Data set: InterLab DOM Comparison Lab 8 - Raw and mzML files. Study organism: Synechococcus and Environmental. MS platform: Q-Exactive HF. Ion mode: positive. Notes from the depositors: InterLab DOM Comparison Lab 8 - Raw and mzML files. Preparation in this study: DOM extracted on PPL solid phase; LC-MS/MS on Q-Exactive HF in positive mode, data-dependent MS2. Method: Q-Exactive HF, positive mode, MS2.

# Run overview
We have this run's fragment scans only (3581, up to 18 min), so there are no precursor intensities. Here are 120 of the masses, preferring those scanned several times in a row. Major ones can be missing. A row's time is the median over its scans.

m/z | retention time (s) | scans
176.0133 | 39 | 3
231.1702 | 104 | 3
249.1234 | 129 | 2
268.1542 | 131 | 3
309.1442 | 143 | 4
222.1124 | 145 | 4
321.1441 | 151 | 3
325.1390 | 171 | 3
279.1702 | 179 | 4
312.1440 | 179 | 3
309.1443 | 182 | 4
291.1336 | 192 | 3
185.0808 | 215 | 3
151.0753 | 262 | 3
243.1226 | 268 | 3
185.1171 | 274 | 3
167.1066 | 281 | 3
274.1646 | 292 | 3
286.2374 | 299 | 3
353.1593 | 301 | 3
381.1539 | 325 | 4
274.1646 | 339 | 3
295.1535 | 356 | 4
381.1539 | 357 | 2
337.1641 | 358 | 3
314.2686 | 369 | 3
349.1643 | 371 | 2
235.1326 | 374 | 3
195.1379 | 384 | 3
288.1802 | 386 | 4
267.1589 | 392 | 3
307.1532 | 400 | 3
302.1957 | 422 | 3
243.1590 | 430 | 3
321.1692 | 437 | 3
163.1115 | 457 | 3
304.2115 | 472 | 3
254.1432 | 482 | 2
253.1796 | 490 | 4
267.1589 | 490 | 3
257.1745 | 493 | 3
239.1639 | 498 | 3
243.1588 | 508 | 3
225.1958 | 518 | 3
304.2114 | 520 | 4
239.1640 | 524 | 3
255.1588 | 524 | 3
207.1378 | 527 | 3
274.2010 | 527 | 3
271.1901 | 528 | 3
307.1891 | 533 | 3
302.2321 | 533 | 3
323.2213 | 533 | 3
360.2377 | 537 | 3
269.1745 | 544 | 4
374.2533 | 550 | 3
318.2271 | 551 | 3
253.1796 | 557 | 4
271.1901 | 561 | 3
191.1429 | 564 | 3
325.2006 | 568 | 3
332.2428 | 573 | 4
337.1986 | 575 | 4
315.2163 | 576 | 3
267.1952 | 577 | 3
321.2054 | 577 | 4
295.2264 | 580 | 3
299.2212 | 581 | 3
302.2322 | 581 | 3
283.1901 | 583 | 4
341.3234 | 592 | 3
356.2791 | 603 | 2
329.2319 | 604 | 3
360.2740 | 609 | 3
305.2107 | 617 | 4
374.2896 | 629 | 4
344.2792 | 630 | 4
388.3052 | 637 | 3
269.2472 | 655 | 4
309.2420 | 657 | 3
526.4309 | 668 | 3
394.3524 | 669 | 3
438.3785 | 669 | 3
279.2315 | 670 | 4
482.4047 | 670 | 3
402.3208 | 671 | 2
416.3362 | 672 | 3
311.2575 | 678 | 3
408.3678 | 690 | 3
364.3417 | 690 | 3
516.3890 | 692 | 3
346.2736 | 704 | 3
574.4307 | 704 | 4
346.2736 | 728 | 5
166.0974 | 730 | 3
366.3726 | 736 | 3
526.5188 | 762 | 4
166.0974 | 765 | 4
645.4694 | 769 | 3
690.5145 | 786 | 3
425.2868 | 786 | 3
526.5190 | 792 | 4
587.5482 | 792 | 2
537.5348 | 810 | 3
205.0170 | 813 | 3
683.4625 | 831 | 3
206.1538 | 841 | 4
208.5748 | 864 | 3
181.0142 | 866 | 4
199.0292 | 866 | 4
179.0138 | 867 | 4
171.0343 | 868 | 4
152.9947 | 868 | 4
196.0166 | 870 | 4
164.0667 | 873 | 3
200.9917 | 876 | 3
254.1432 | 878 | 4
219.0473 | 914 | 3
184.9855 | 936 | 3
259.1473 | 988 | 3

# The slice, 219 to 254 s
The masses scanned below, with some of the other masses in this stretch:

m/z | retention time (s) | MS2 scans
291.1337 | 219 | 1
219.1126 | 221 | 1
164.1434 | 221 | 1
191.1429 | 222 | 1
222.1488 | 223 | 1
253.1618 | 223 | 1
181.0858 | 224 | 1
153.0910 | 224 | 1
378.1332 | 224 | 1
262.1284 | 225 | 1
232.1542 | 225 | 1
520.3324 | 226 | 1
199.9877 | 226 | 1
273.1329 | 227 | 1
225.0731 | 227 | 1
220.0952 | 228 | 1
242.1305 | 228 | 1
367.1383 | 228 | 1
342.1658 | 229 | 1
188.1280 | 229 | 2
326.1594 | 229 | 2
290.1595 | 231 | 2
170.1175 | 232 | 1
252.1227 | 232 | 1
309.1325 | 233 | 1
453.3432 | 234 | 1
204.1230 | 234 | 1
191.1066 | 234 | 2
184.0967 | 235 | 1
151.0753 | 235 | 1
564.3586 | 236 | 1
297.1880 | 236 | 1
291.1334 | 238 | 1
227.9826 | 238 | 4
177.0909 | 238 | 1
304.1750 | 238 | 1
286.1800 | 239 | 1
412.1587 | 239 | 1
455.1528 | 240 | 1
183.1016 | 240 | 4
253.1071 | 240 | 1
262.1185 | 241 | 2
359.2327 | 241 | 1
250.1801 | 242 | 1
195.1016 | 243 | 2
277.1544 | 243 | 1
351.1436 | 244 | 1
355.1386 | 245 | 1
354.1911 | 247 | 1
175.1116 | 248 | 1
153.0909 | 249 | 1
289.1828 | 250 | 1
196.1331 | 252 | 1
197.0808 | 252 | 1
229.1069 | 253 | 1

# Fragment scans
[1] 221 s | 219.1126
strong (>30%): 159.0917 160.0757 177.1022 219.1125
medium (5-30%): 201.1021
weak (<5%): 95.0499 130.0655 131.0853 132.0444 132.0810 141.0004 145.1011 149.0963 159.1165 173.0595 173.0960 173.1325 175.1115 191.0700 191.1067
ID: Ion C12H15N2O2+, likely [M+H]+ of C12H14N2O2; structure open.
Fragment ions: 159.0917 C10H11N2+ | 160.0757 C10H10NO+ | 177.1022 C10H13N2O+ | 201.1021 C12H13N2O+ | 219.1125 C12H15N2O2+ (precursor)
Chance of each structure for C12H14N2O2 [M+H]+: N-Acetylserotonin, CC(=O)NCCc1c[nH]c2ccc(O)cc12: 11% | 3a-acetoxyl-1,2,3,3a,8,8a-hexahydropyrrolo-[2,3-b]indol, CC(=O)OC12CCNC1Nc1ccccc12: 3% | other: 86%

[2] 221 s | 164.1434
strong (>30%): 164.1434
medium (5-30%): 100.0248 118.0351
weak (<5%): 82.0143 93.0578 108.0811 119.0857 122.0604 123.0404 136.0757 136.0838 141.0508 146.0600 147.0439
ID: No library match. No formula scored well.

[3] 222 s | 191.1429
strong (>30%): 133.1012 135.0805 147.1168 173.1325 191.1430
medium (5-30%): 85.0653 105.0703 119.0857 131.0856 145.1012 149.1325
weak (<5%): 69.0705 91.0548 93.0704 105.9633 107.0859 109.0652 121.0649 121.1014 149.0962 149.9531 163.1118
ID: Composition C13H19O+; not identified further.
Fragment ions: 85.0653 C5H9O+ | 105.0703 C8H9+ | 119.0857 C9H11+ | 131.0856 C10H11+ | 133.1012 C10H13+ | 135.0805 C9H11O+ | 145.1012 C11H13+ | 147.1168 C11H15+ | 149.1325 C11H17+ | 173.1325 C13H17+ | 191.1430 C13H19O+ (precursor)

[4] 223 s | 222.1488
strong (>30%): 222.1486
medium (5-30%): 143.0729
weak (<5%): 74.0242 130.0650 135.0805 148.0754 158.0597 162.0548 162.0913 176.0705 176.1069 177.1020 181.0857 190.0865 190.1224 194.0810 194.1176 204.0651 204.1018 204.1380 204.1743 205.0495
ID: Composition C13H20NO2+; not identified further.

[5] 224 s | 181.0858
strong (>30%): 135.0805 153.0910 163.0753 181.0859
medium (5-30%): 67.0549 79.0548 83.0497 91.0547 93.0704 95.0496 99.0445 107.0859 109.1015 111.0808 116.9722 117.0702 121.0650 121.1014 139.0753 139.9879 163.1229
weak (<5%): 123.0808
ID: Composition C10H13O3+; not identified further.
Fragment ions: 67.0549 C5H7+ | 79.0548 C6H7+ | 83.0497 C5H7O+ | 91.0547 C7H7+ | 93.0704 C7H9+ | 95.0496 C6H7O+ | 99.0445 C5H7O2+ | 107.0859 C8H11+ | 109.1015 C8H13+ | 111.0808 C7H11O+ | 117.0702 C9H9+ | 121.0650 C8H9O+ | 123.0808 C8H11O+ | 135.0805 C9H11O+ | 139.0753 C8H11O2+ | 153.0910 C9H13O2+ | 163.0753 C10H11O2+ | 181.0859 C10H13O3+ (precursor)

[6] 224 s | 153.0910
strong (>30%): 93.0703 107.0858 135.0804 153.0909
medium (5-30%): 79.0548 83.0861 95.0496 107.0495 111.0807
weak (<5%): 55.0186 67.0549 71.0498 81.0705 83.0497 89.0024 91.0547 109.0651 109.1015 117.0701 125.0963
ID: Composition C9H13O2+; not identified further. Possibly formed in the source.
Fragment ions: 79.0548 C6H7+ | 83.0861 C6H11+ | 93.0703 C7H9+ | 95.0496 C6H7O+ | 107.0495 C7H7O+ | 107.0858 C8H11+ | 111.0807 C7H11O+ | 117.0701 C9H9+ | 135.0804 C9H11O+ | 153.0909 C9H13O2+ (precursor)

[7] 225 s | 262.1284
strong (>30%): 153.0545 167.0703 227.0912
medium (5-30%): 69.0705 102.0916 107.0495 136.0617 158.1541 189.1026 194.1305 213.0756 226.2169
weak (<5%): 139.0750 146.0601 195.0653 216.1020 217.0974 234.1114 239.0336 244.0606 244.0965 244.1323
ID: Ion C11H20NO6+, likely [M+NH4]+ of C11H16O6; structure open.
Fragment ions: 69.0705 C5H9+ | 107.0495 C7H7O+ | 153.0545 C8H9O3+ | 167.0703 C9H11O3+ | 213.0756 C10H13O5+ | 227.0912 C11H15O5+

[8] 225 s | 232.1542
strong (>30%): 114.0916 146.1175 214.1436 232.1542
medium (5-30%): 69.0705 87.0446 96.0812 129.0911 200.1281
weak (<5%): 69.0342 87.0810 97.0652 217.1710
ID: Composition C11H22NO4+; not identified further.
Fragment ions: 69.0705 C5H9+ | 87.0446 C4H7O2+ | 96.0812 C6H10N+ | 97.0652 C6H9O+ | 114.0916 C6H12NO+ | 129.0911 C7H13O2+ | 146.1175 C7H16NO2+ | 200.1281 C10H18NO3+ | 214.1436 C11H20NO3+ | 232.1542 C11H22NO4+ (precursor)

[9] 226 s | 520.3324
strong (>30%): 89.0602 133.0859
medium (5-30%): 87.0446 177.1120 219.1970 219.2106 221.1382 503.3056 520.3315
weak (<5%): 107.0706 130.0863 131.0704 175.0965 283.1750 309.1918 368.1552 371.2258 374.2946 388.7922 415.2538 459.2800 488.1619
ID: Tentative: undecaethylene glycol (C22H46O12, [M+NH4]+), C(COCCOCCOCCOCCOCCOCCOCCOCCO)OCCOCCO, or a close isomer.
Fragment ions: 87.0446 C4H7O2+ | 89.0602 C4H9O2+ | 131.0704 C6H11O3+ | 133.0859 C6H13O3+ | 175.0965 C8H15O4+ | 177.1120 C8H17O4+ | 221.1382 C10H21O5+ | 503.3056 C22H47O12+ | 520.3315 C22H50NO12+ (precursor)

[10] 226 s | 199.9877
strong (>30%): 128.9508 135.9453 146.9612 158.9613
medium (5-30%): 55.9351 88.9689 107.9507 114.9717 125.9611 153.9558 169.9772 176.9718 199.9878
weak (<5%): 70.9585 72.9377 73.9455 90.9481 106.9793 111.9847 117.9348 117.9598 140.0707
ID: Likely inorganic or metal-containing ion.

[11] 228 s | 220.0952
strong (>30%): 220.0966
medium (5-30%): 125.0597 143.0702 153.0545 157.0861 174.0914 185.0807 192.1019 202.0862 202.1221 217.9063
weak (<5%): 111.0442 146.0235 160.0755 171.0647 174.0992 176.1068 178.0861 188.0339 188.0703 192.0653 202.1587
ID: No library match. No formula scored well. Precursor loses H2O to 202.0862, CO to 192.1019, C2H2O to 178.0861, CH2O2 to 174.0914. By mass alone: 160.0755 C10H10NO+, 157.0861 C8H13O3+, 153.0545 C8H9O3+, 143.0702 C7H11O3+, 125.0597 C7H9O2+, 111.0442 C6H7O2+.

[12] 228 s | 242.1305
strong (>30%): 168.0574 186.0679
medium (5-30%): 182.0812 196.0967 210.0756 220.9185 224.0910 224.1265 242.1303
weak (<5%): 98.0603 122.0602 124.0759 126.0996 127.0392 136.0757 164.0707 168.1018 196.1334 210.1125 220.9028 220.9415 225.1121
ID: Tentatively threo-Dihydrobupropion, CC(NC(C)(C)C)C(O)c1cccc(Cl)c1 or a related isomer (C13H20ClNO, [M+H]+). Likely class: Benzene and substituted derivatives.
Fragment ions: 136.0757 C8H10NO+ | 168.0574 C9H11ClN+ | 186.0679 C9H13ClNO+ | 242.1303 C13H21ClNO+ (precursor)
Chance of each structure for C13H20ClNO [M+H]+: threo-Dihydrobupropion, CC(NC(C)(C)C)C(O)c1cccc(Cl)c1: 43% | other: 57%

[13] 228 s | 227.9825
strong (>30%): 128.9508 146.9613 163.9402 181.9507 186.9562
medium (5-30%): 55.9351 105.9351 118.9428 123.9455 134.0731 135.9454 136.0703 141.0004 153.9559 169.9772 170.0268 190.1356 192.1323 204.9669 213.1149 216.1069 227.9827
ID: Likely inorganic or metal-containing ion.

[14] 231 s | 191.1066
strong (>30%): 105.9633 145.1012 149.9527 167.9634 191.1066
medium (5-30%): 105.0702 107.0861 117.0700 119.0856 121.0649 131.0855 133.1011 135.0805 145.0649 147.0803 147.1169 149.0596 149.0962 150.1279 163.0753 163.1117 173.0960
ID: Best ion formula, uncertain: C12H15O2+.
Fragment ions: 105.0702 C8H9+ | 107.0861 C8H11+ | 117.0700 C9H9+ | 119.0856 C9H11+ | 121.0649 C8H9O+ | 131.0855 C10H11+ | 133.1011 C10H13+ | 135.0805 C9H11O+ | 145.0649 C10H9O+ | 145.1012 C11H13+ | 147.0803 C10H11O+ | 147.1169 C11H15+ | 149.0596 C9H9O2+ | 149.0962 C10H13O+ | 163.0753 C10H11O2+ | 163.1117 C11H15O+ | 173.0960 C12H13O+ | 191.1066 C12H15O2+ (precursor)

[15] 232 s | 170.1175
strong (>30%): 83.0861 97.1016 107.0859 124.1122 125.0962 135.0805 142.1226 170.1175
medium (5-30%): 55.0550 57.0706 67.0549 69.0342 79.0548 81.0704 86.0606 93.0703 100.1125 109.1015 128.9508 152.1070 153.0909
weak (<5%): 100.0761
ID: Composition C9H16NO2+; not identified further.
Fragment ions: 55.0550 C4H7+ | 57.0706 C4H9+ | 67.0549 C5H7+ | 69.0342 C4H5O+ | 79.0548 C6H7+ | 81.0704 C6H9+ | 83.0861 C6H11+ | 86.0606 C4H8NO+ | 93.0703 C7H9+ | 97.1016 C7H13+ | 100.0761 C5H10NO+ | 100.1125 C6H14N+ | 107.0859 C8H11+ | 109.1015 C8H13+ | 124.1122 C8H14N+ | 125.0962 C8H13O+ | 135.0805 C9H11O+ | 142.1226 C8H16NO+ | 152.1070 C9H14NO+ | 153.0909 C9H13O2+ | 170.1175 C9H16NO2+ (precursor)

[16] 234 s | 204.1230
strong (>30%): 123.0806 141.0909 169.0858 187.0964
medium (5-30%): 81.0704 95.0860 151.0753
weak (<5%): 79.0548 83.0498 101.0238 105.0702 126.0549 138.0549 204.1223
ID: Ion C9H18NO4+, likely [M+NH4]+ of C9H14O4; structure open.
Fragment ions: 81.0704 C6H9+ | 95.0860 C7H11+ | 123.0806 C8H11O+ | 141.0909 C8H13O2+ | 151.0753 C9H11O2+ | 169.0858 C9H13O3+ | 187.0964 C9H15O4+ | 204.1223 C9H18NO4+ (precursor)

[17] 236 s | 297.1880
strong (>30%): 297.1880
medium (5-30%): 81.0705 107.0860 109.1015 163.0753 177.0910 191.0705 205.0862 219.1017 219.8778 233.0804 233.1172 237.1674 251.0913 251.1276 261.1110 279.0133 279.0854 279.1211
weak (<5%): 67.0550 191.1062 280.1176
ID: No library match. No formula scored well. Precursor loses C2H4O2 to 237.1674. By mass alone: 109.1015 C8H13+, 107.0860 C8H11+, 81.0705 C6H9+.

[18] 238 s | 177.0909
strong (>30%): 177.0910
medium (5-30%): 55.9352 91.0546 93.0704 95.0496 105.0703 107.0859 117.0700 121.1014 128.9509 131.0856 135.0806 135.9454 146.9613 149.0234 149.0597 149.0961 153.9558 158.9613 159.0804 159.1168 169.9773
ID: Composition C11H13O2+; not identified further.
Fragment ions: 91.0546 C7H7+ | 93.0704 C7H9+ | 95.0496 C6H7O+ | 105.0703 C8H9+ | 107.0859 C8H11+ | 117.0700 C9H9+ | 121.1014 C9H13+ | 131.0856 C10H11+ | 135.0806 C9H11O+ | 149.0597 C9H9O2+ | 149.0961 C10H13O+ | 159.0804 C11H11O+ | 177.0910 C11H13O2+ (precursor)

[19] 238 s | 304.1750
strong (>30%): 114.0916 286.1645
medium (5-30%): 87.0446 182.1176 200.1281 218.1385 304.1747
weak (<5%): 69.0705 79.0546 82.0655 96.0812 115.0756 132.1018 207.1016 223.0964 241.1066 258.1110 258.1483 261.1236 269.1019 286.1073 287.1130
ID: Ion C14H26NO6+, likely [M+H]+ of C14H25NO6; structure open. Likely class: Fatty Acyls.
Fragment ions: 87.0446 C4H7O2+ | 96.0812 C6H10N+ | 114.0916 C6H12NO+ | 132.1018 C6H14NO2+ | 182.1176 C10H16NO2+ | 200.1281 C10H18NO3+ | 218.1385 C10H20NO4+ | 286.1645 C14H24NO5+ | 304.1747 C14H26NO6+ (precursor)

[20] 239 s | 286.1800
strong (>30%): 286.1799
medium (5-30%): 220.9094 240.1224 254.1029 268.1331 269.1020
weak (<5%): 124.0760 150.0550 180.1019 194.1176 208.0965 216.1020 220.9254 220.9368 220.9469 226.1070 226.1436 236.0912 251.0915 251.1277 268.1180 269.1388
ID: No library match. No formula scored well. By mass alone: 124.0760 C7H10NO+.

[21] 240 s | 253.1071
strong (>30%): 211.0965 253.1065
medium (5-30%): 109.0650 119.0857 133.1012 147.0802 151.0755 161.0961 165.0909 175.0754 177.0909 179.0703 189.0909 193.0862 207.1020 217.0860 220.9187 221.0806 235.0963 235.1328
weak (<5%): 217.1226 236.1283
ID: Composition C13H17O5+; not identified further.
Fragment ions: 109.0650 C7H9O+ | 119.0857 C9H11+ | 133.1012 C10H13+ | 147.0802 C10H11O+ | 151.0755 C9H11O2+ | 161.0961 C11H13O+ | 165.0909 C10H13O2+ | 175.0754 C11H11O2+ | 177.0909 C11H13O2+ | 179.0703 C10H11O3+ | 189.0909 C12H13O2+ | 193.0862 C11H13O3+ | 207.1020 C12H15O3+ | 211.0965 C11H15O4+ | 217.0860 C13H13O3+ | 221.0806 C12H13O4+ | 235.0963 C13H15O4+ | 253.1065 C13H17O5+ (precursor)

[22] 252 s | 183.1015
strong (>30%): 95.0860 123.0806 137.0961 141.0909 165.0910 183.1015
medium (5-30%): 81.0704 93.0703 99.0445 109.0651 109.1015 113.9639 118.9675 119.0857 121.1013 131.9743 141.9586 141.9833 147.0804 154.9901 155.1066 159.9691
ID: Composition C10H15O3+; not identified further.
Fragment ions: 81.0704 C6H9+ | 93.0703 C7H9+ | 95.0860 C7H11+ | 99.0445 C5H7O2+ | 109.0651 C7H9O+ | 109.1015 C8H13+ | 119.0857 C9H11+ | 121.1013 C9H13+ | 123.0806 C8H11O+ | 137.0961 C9H13O+ | 141.0909 C8H13O2+ | 147.0804 C10H11O+ | 155.1066 C9H15O2+ | 165.0910 C10H13O2+ | 183.1015 C10H15O3+ (precursor)

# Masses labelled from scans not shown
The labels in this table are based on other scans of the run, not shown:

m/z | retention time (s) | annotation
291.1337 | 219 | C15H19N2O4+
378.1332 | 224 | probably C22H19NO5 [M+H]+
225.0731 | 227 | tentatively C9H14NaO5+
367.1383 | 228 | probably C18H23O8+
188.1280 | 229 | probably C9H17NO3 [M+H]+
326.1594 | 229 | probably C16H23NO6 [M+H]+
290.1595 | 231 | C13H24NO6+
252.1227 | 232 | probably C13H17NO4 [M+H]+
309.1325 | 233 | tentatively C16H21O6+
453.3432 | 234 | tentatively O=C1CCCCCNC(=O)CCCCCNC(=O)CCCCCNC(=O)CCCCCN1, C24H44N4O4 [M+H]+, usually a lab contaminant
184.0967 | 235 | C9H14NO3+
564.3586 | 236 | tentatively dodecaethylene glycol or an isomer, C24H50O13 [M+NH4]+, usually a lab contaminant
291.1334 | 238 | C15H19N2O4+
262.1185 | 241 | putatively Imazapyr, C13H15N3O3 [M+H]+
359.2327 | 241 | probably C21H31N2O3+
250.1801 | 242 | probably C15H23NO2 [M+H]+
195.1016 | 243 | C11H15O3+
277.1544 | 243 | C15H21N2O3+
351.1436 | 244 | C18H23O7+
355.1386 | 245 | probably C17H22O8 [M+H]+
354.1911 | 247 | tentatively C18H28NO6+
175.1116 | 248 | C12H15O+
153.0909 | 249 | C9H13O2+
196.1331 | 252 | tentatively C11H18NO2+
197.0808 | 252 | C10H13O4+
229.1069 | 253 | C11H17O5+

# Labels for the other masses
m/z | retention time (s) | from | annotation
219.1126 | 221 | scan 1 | probably C12H14N2O2 [M+H]+
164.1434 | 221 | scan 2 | unknown
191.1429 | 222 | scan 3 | C13H19O+
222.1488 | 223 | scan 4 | probably C13H20NO2+
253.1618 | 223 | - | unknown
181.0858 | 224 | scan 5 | C10H13O3+
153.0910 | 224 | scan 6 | C9H13O2+
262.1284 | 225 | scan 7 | probably C11H16O6 [M+NH4]+
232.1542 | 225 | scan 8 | C11H22NO4+
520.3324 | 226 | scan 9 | tentatively undecaethylene glycol or an isomer, C22H46O12 [M+NH4]+, usually a lab contaminant
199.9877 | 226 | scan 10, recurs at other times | probably an inorganic or metal-containing ion (perhaps background, or a peak's tail)
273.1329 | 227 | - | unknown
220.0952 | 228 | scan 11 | unknown
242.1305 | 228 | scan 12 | tentatively threo-Dihydrobupropion or an isomer, C13H20ClNO [M+H]+
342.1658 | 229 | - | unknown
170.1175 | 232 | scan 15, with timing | probably [M+H-H2O]+ of the molecule that gives 188.1280 (C9H17NO3)
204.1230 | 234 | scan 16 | probably C9H14O4 [M+NH4]+
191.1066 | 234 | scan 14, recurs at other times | tentatively C12H15O2+ (perhaps background, or a peak's tail)
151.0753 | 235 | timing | probably [M+H-2H2O]+ of the molecule that gives 204.1230 (C9H14O4)
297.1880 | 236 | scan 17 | unknown
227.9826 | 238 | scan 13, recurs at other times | probably an inorganic or metal-containing ion (perhaps background, or a peak's tail)
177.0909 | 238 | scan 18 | C11H13O2+
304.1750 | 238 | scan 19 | probably C14H25NO6 [M+H]+
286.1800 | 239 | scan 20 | unknown
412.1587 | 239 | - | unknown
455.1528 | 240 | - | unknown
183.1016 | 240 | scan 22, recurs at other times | C10H15O3+ (perhaps background, or a peak's tail)
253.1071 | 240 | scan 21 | C13H17O5+
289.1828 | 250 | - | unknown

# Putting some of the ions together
- At 229 s, 2 masses probably come from one molecule, C9H17NO3: 188.1280 [M+H]+ and 170.1175 [M+H-H2O]+.
- At 234 s, 2 masses probably come from one molecule, C9H14O4: 204.1230 [M+NH4]+ and 151.0753 [M+H-2H2O]+.